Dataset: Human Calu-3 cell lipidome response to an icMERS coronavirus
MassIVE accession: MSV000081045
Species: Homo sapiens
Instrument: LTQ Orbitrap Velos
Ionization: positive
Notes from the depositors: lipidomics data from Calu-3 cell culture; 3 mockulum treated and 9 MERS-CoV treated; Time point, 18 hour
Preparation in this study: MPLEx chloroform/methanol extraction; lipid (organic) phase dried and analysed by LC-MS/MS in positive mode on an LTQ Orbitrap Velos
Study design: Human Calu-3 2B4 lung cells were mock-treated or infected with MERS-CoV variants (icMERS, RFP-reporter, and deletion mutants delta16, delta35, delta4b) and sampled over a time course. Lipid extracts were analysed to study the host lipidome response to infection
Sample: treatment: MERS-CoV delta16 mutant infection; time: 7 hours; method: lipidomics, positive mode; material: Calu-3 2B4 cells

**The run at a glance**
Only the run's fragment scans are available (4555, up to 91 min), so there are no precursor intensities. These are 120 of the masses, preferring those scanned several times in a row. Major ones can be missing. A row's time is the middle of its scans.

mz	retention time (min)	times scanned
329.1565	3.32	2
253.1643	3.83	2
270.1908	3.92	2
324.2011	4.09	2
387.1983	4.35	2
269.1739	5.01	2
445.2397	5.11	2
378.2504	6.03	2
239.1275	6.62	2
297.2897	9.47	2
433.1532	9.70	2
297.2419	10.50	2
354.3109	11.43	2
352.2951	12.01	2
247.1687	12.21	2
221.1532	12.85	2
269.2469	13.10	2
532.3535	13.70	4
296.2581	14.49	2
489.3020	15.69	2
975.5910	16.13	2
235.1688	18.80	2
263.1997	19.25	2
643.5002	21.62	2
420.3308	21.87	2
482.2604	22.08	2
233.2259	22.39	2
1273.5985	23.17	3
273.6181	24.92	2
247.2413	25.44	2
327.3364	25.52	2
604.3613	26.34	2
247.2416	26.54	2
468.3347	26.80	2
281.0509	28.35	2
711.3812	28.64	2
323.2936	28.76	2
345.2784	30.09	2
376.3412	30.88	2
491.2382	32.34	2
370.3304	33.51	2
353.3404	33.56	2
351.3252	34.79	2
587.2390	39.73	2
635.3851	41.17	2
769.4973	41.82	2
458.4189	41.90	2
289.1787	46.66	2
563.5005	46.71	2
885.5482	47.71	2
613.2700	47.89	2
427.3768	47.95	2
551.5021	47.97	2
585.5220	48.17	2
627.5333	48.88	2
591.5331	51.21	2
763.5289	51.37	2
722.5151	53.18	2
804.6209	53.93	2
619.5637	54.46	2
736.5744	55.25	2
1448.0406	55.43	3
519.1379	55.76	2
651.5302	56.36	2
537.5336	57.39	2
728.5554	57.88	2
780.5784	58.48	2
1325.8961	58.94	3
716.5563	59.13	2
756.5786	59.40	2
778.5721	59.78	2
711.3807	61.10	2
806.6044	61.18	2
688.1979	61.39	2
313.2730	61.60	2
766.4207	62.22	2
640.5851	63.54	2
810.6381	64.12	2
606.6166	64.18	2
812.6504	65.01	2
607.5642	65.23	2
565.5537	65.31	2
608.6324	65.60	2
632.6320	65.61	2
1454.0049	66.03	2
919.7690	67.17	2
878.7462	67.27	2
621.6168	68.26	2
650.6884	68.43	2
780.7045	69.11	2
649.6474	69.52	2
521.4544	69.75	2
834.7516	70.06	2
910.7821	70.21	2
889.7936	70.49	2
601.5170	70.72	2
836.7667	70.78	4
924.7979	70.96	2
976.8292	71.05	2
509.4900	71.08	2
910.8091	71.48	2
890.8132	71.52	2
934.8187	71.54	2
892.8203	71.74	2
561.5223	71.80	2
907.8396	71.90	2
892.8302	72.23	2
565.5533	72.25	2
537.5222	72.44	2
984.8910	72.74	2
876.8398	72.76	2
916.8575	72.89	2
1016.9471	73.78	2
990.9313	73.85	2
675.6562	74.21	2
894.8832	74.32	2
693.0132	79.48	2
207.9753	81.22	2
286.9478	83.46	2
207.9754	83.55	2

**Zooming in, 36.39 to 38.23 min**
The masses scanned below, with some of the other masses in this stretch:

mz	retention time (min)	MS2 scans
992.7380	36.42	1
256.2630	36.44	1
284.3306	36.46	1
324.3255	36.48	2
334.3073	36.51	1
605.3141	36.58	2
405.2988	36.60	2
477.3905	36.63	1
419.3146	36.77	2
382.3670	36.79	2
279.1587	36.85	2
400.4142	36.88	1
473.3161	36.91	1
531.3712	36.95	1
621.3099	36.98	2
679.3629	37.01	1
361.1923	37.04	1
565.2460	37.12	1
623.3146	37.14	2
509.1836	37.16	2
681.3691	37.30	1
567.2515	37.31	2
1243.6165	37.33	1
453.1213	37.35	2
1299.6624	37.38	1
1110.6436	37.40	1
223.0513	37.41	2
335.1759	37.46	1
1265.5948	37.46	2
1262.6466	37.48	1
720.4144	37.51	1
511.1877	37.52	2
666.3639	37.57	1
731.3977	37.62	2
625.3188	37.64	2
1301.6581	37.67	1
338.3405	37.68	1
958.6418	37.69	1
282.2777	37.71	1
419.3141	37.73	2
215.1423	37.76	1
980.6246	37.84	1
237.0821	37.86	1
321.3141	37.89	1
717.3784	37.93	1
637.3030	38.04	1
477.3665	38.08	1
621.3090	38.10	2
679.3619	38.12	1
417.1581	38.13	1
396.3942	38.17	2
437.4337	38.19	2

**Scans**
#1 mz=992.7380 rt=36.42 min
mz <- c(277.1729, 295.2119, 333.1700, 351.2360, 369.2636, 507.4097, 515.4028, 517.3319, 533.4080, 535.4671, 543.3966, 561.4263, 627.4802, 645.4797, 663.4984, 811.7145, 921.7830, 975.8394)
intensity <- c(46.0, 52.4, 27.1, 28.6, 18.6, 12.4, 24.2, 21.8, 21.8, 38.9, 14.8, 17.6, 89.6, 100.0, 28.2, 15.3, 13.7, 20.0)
Tentative composition C57H102NO12+. This scan alone may not settle the call.

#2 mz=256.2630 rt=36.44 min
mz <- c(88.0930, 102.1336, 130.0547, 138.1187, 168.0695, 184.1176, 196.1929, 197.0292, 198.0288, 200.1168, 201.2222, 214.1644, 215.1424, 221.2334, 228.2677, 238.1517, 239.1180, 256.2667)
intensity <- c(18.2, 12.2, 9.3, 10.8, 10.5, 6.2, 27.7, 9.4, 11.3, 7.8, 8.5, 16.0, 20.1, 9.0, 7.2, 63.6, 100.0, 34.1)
Tentative composition C16H34NO+. This scan alone may not settle the call. Some main peaks are unassigned, so the spectrum may be mixed.

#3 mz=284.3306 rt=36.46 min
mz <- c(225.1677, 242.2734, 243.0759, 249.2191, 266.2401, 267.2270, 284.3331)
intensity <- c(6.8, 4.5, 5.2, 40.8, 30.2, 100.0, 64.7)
Tentative composition C19H42N+. Some main peaks are unassigned, so the spectrum may be mixed.

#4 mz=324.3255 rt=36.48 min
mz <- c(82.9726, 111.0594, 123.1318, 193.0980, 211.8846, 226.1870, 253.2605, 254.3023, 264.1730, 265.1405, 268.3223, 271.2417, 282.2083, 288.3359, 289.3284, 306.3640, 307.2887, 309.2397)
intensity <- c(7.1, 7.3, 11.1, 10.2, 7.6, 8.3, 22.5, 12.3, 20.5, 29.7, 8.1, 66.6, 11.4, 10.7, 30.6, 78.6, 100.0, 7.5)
Tentative composition C21H42NO+.

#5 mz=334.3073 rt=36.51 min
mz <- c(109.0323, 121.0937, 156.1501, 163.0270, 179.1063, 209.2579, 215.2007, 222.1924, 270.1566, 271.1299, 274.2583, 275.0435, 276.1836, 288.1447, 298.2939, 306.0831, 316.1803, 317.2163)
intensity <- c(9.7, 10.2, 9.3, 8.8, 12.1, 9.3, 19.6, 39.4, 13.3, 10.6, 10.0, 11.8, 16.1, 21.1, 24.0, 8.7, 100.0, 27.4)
Tentative composition C20H41NNaO+. This ion alone may not settle the call. Some main peaks are unassigned, so the spectrum may be mixed.

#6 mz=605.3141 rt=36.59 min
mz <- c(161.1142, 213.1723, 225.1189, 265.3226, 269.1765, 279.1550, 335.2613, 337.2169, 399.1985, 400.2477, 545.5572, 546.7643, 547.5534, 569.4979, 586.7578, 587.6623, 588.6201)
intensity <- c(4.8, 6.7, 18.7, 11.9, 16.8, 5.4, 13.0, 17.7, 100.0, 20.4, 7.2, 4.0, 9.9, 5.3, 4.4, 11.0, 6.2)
Tentative composition C33H51O6P2+. This scan alone may not settle the call.

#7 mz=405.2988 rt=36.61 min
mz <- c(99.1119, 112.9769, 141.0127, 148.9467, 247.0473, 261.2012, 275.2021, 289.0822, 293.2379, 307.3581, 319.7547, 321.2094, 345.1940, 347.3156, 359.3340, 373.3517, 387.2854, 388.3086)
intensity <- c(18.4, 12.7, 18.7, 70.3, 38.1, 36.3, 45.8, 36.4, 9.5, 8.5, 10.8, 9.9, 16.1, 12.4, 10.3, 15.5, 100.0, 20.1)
Tentative composition C25H41O4+. Some main peaks are unassigned, so the spectrum may be mixed.

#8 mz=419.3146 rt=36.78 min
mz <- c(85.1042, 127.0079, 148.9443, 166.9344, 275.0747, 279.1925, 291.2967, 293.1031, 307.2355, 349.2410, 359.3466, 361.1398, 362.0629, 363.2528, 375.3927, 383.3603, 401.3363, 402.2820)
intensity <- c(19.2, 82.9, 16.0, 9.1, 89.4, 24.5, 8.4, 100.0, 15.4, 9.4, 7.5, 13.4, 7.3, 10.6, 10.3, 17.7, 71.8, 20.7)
The ion is C26H43O4+. This scan alone may not settle the call. Some main peaks are unassigned, so the spectrum may be mixed.

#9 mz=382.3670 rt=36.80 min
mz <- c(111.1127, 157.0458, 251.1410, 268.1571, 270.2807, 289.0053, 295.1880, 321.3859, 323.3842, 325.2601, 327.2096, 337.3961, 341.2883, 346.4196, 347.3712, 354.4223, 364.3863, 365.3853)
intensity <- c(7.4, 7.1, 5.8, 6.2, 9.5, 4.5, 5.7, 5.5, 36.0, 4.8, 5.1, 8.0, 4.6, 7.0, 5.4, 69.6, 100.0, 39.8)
Tentative composition C24H48NO2+. Some main peaks are unassigned, so the spectrum may be mixed.

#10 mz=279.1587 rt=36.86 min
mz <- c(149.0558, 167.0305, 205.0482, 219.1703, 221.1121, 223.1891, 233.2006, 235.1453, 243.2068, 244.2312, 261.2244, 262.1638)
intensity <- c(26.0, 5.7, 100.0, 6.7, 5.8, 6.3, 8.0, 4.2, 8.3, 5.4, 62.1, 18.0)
The ion is C16H23O4+. This scan alone may not settle the call. Some main peaks are unassigned, so the spectrum may be mixed.

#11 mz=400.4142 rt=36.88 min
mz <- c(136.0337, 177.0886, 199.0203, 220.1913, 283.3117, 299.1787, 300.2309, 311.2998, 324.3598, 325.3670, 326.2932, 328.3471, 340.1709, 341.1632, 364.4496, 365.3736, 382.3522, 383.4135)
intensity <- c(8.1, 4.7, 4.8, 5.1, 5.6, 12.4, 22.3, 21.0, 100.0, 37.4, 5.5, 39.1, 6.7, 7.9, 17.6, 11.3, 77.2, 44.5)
Tentative composition C25H54NO2+.

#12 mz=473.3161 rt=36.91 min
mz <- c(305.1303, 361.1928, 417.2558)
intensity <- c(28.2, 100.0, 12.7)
C29H46O3P+; most likely C29H45O3P as [M+H]+. No structure assigned. (p = 0.76).
Peak assignments: 305.1303 C17H22O3P+; 361.1928 C21H30O3P+; 417.2558 C25H38O3P+ (C4H8 lost)

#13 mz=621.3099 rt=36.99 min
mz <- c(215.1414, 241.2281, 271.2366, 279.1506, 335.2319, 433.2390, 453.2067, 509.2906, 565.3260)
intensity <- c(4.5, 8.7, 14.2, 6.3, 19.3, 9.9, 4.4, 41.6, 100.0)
The ion is C33H51O7P2+. This scan alone may not settle the call.

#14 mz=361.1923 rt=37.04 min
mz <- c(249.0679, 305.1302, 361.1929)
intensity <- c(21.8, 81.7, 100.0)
Tentative composition C21H30O3P+. (p = 0.63).
Peak assignments: 249.0679 C13H14O3P+; 305.1302 C17H22O3P+ (C4H8 lost); 361.1929 C21H30O3P+ (precursor)
Chance of each structure for C21H29O3P [M+H]+: CC(C)(C)c1ccc(OP(C)(=O)Oc2ccc(C(C)(C)C)cc2)cc1: 0.19; CC(C)(C)c1ccccc1OP(C)(=O)Oc1ccccc1C(C)(C)C (in silico): 0.03; other: 0.78

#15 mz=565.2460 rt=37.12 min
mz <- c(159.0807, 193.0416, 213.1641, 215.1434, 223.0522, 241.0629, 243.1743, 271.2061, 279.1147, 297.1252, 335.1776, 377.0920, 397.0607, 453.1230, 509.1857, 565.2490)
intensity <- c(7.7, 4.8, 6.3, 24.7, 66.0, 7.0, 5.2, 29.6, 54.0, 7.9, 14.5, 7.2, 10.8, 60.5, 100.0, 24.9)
Tentative composition C29H43O7P2+. (p = 0.58).
Peak assignments: 159.0807 C11H11O+; 213.1641 C16H21+; 215.1434 C15H19O+; 223.0522 C11H12O3P+; 241.0629 C11H14O4P+; 243.1743 C17H23O+; 271.2061 C19H27O+; 279.1147 C15H20O3P+; 297.1252 C15H22O4P+; 335.1776 C19H28O3P+; 377.0920 C15H23O7P2+; 397.0607 C17H19O7P2+; 453.1230 C21H27O7P2+; 509.1857 C25H35O7P2+ (C4H8 lost); 565.2490 C29H43O7P2+ (precursor)

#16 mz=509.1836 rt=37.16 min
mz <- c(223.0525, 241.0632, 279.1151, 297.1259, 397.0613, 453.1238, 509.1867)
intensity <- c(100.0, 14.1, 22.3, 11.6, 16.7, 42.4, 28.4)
Likely metal adduct ion. (p = 0.66)

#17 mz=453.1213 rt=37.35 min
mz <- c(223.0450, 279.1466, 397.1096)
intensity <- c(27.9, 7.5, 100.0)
Formula candidates: C16H22N4NaO10+, score 0.10.

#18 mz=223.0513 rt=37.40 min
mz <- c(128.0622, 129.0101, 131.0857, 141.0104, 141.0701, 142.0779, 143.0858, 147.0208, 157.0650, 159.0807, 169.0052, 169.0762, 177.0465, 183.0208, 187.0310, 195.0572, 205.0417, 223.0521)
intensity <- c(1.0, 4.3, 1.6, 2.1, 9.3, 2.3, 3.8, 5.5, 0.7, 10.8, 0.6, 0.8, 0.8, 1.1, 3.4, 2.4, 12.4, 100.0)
Tentative composition C12H12ClO2+. This spectrum alone may not be enough to confirm it. (p = 0.81).
Peak assignments: 129.0101 C6H6ClO+ (C6H6O lost); 131.0857 C10H11+ (C2HClO2 lost); 141.0104 C7H6ClO+ (C5H6O lost); 141.0701 C11H9+ (CH3ClO2 lost); 142.0779 C11H10+•; 143.0858 C11H11+ (CHClO2 lost); 147.0208 C6H8ClO2+ (C6H4 lost); 157.0650 C11H9O+ (CH3ClO lost); 159.0807 C11H11O+ (CHClO lost); 169.0052 C8H6ClO2+ (C4H6 lost); 177.0465 C11H10Cl+ (CH2O2 lost); 183.0208 C9H8ClO2+ (C3H4 lost); 187.0310 C12H8Cl+ (2 H2O lost); 195.0572 C11H12ClO+ (CO lost); 205.0417 C12H10ClO+ (H2O lost); 223.0521 C12H12ClO2+ (precursor)

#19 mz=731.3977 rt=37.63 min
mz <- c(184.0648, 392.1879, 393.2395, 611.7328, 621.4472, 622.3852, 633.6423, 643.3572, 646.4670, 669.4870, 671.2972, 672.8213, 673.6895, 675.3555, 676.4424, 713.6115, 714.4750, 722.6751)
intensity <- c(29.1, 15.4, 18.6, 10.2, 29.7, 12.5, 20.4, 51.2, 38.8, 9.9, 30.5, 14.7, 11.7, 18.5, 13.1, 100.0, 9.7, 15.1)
Tentative composition C38H60NaO12+. This scan alone may not settle the call. Some main peaks are unassigned, so the spectrum may be mixed.

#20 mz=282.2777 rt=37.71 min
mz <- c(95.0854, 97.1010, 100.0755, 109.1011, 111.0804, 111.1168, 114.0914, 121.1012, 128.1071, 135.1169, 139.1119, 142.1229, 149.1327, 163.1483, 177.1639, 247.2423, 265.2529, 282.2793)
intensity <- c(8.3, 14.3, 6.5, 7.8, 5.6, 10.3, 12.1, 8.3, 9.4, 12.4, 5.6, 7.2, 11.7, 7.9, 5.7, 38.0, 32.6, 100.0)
Tentatively the lipid FA 18:1 amide (C18H35NO, [M+H]+). (p = 0.61).
Peak assignments: 95.0854 C7H11+; 97.1010 C7H13+; 100.0755 C5H10NO+; 109.1011 C8H13+; 111.0804 C7H11O+; 111.1168 C8H15+; 114.0914 C6H12NO+; 121.1012 C9H13+; 128.1071 C7H14NO+; 135.1169 C10H15+; 139.1119 C9H15O+; 142.1229 C8H16NO+; 149.1327 C11H17+; 247.2423 C18H31+ (H2O + NH3 lost); 265.2529 C18H33O+ (NH3 lost); 282.2793 C18H36NO+ (precursor)

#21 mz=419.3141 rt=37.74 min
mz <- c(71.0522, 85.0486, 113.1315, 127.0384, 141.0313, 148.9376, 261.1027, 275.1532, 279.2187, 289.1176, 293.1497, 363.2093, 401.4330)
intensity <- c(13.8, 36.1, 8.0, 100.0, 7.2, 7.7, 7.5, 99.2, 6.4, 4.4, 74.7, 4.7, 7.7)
Tentative composition C26H43O4+. Some main peaks are unassigned, so the spectrum may be mixed.

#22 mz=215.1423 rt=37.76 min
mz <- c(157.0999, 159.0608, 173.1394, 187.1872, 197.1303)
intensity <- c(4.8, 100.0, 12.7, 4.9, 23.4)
Tentative composition C15H19O+. This spectrum alone may not be enough to confirm it. Some main peaks are unassigned, so the spectrum may be mixed.

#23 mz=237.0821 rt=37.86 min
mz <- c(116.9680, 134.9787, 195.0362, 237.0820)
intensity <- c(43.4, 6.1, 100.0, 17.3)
Likely inorganic or metal-containing ion. (p = 0.93)

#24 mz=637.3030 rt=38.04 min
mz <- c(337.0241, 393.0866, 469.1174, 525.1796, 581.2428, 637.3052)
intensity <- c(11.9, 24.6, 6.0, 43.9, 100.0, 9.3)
Mass differences fit C4H8 to 581.2428. Formula candidates: C27H50NaO15+, score 0.70. The first would be C27H50O15 as [M+Na]+. Under C27H50NaO15+: fragment formulas: 581.2428 C23H42NaO15+, 525.1796 C19H34NaO15+, 469.1174 C15H26NaO15+, 393.0866 C11H21O15+.

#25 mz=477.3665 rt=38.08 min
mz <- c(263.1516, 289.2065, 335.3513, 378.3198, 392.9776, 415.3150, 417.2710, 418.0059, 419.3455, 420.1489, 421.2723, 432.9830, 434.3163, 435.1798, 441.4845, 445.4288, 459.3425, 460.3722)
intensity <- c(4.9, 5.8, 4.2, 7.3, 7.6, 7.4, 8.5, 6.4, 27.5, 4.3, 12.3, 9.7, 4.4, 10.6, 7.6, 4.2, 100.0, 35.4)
Tentative composition C28H49N2O4+. This scan alone may not settle the call.

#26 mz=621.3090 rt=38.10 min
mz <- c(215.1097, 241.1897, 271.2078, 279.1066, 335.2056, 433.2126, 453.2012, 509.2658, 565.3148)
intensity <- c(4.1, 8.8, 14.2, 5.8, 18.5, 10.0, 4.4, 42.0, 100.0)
The ion is C33H51O7P2+. This scan alone may not settle the call.

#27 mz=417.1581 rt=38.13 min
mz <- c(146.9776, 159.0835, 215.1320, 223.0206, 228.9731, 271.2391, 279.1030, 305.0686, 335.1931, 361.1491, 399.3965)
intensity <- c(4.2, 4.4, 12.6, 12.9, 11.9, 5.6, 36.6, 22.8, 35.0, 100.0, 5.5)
Tentative composition C19H31O6P2+. This scan alone may not settle the call. Some main peaks are unassigned, so the spectrum may be mixed.

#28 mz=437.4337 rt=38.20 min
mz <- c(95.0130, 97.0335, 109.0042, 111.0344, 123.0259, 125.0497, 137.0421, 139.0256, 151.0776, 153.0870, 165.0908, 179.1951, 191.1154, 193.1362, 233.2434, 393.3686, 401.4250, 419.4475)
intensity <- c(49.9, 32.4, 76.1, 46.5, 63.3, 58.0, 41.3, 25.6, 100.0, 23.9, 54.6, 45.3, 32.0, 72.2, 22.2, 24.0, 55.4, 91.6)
The ion is C29H57O2+. This scan alone may not settle the call. Some main peaks are unassigned, so the spectrum may be mixed.

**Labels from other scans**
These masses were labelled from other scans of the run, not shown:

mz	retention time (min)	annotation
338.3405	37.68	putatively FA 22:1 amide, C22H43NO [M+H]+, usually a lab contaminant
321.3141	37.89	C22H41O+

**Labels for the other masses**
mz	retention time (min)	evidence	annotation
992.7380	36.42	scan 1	tentatively C57H102NO12+
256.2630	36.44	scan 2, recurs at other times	tentatively C16H34NO+ (the spectrum may be mixed) (perhaps background, or a peak's tail)
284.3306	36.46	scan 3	tentatively C19H42N+ (the spectrum may be mixed)
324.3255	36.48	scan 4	tentatively C21H42NO+
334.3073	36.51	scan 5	tentatively C20H41NNaO+ (the spectrum may be mixed)
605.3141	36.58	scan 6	tentatively C33H51O6P2+
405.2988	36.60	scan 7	tentatively C25H41O4+ (the spectrum may be mixed)
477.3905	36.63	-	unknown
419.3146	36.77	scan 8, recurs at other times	probably C26H43O4+ (the spectrum may be mixed) (perhaps background, or a peak's tail)
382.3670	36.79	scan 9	tentatively C24H48NO2+ (the spectrum may be mixed)
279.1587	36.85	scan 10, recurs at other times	probably C16H23O4+ (the spectrum may be mixed) (perhaps background, or a peak's tail)
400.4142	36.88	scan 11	tentatively C25H54NO2+
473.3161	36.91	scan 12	probably C29H45O3P [M+H]+
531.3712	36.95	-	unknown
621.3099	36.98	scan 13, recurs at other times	probably C33H51O7P2+ (perhaps background, or a peak's tail)
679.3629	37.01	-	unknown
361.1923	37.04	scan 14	tentatively C21H30O3P+
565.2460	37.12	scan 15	tentatively C29H43O7P2+
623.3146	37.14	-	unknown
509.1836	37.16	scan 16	probably a metal adduct ion
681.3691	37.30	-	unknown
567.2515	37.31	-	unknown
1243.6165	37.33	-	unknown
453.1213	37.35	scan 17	unknown
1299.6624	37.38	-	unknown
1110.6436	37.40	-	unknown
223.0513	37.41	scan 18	tentatively C12H12ClO2+
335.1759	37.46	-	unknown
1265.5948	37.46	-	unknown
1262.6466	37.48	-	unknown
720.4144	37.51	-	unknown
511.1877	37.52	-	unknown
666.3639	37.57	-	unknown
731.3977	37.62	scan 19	tentatively C38H60NaO12+ (the spectrum may be mixed)
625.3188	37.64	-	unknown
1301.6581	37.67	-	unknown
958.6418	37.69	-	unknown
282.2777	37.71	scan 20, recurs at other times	tentatively FA 18:1 amide, C18H35NO [M+H]+, usually a lab contaminant (perhaps background, or a peak's tail)
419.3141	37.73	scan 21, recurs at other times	tentatively C26H43O4+ (the spectrum may be mixed) (perhaps background, or a peak's tail)
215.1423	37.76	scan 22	tentatively C15H19O+ (the spectrum may be mixed)
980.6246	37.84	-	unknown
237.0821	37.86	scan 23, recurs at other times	probably an inorganic or metal-containing ion (perhaps background, or a peak's tail)
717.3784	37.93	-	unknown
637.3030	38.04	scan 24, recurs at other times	unknown (perhaps background, or a peak's tail)
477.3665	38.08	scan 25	tentatively C28H49N2O4+
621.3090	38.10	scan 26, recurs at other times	probably C33H51O7P2+ (perhaps background, or a peak's tail)
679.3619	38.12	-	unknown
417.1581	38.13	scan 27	tentatively C19H31O6P2+ (the spectrum may be mixed)
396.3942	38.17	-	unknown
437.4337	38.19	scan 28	probably C29H57O2+ (the spectrum may be mixed)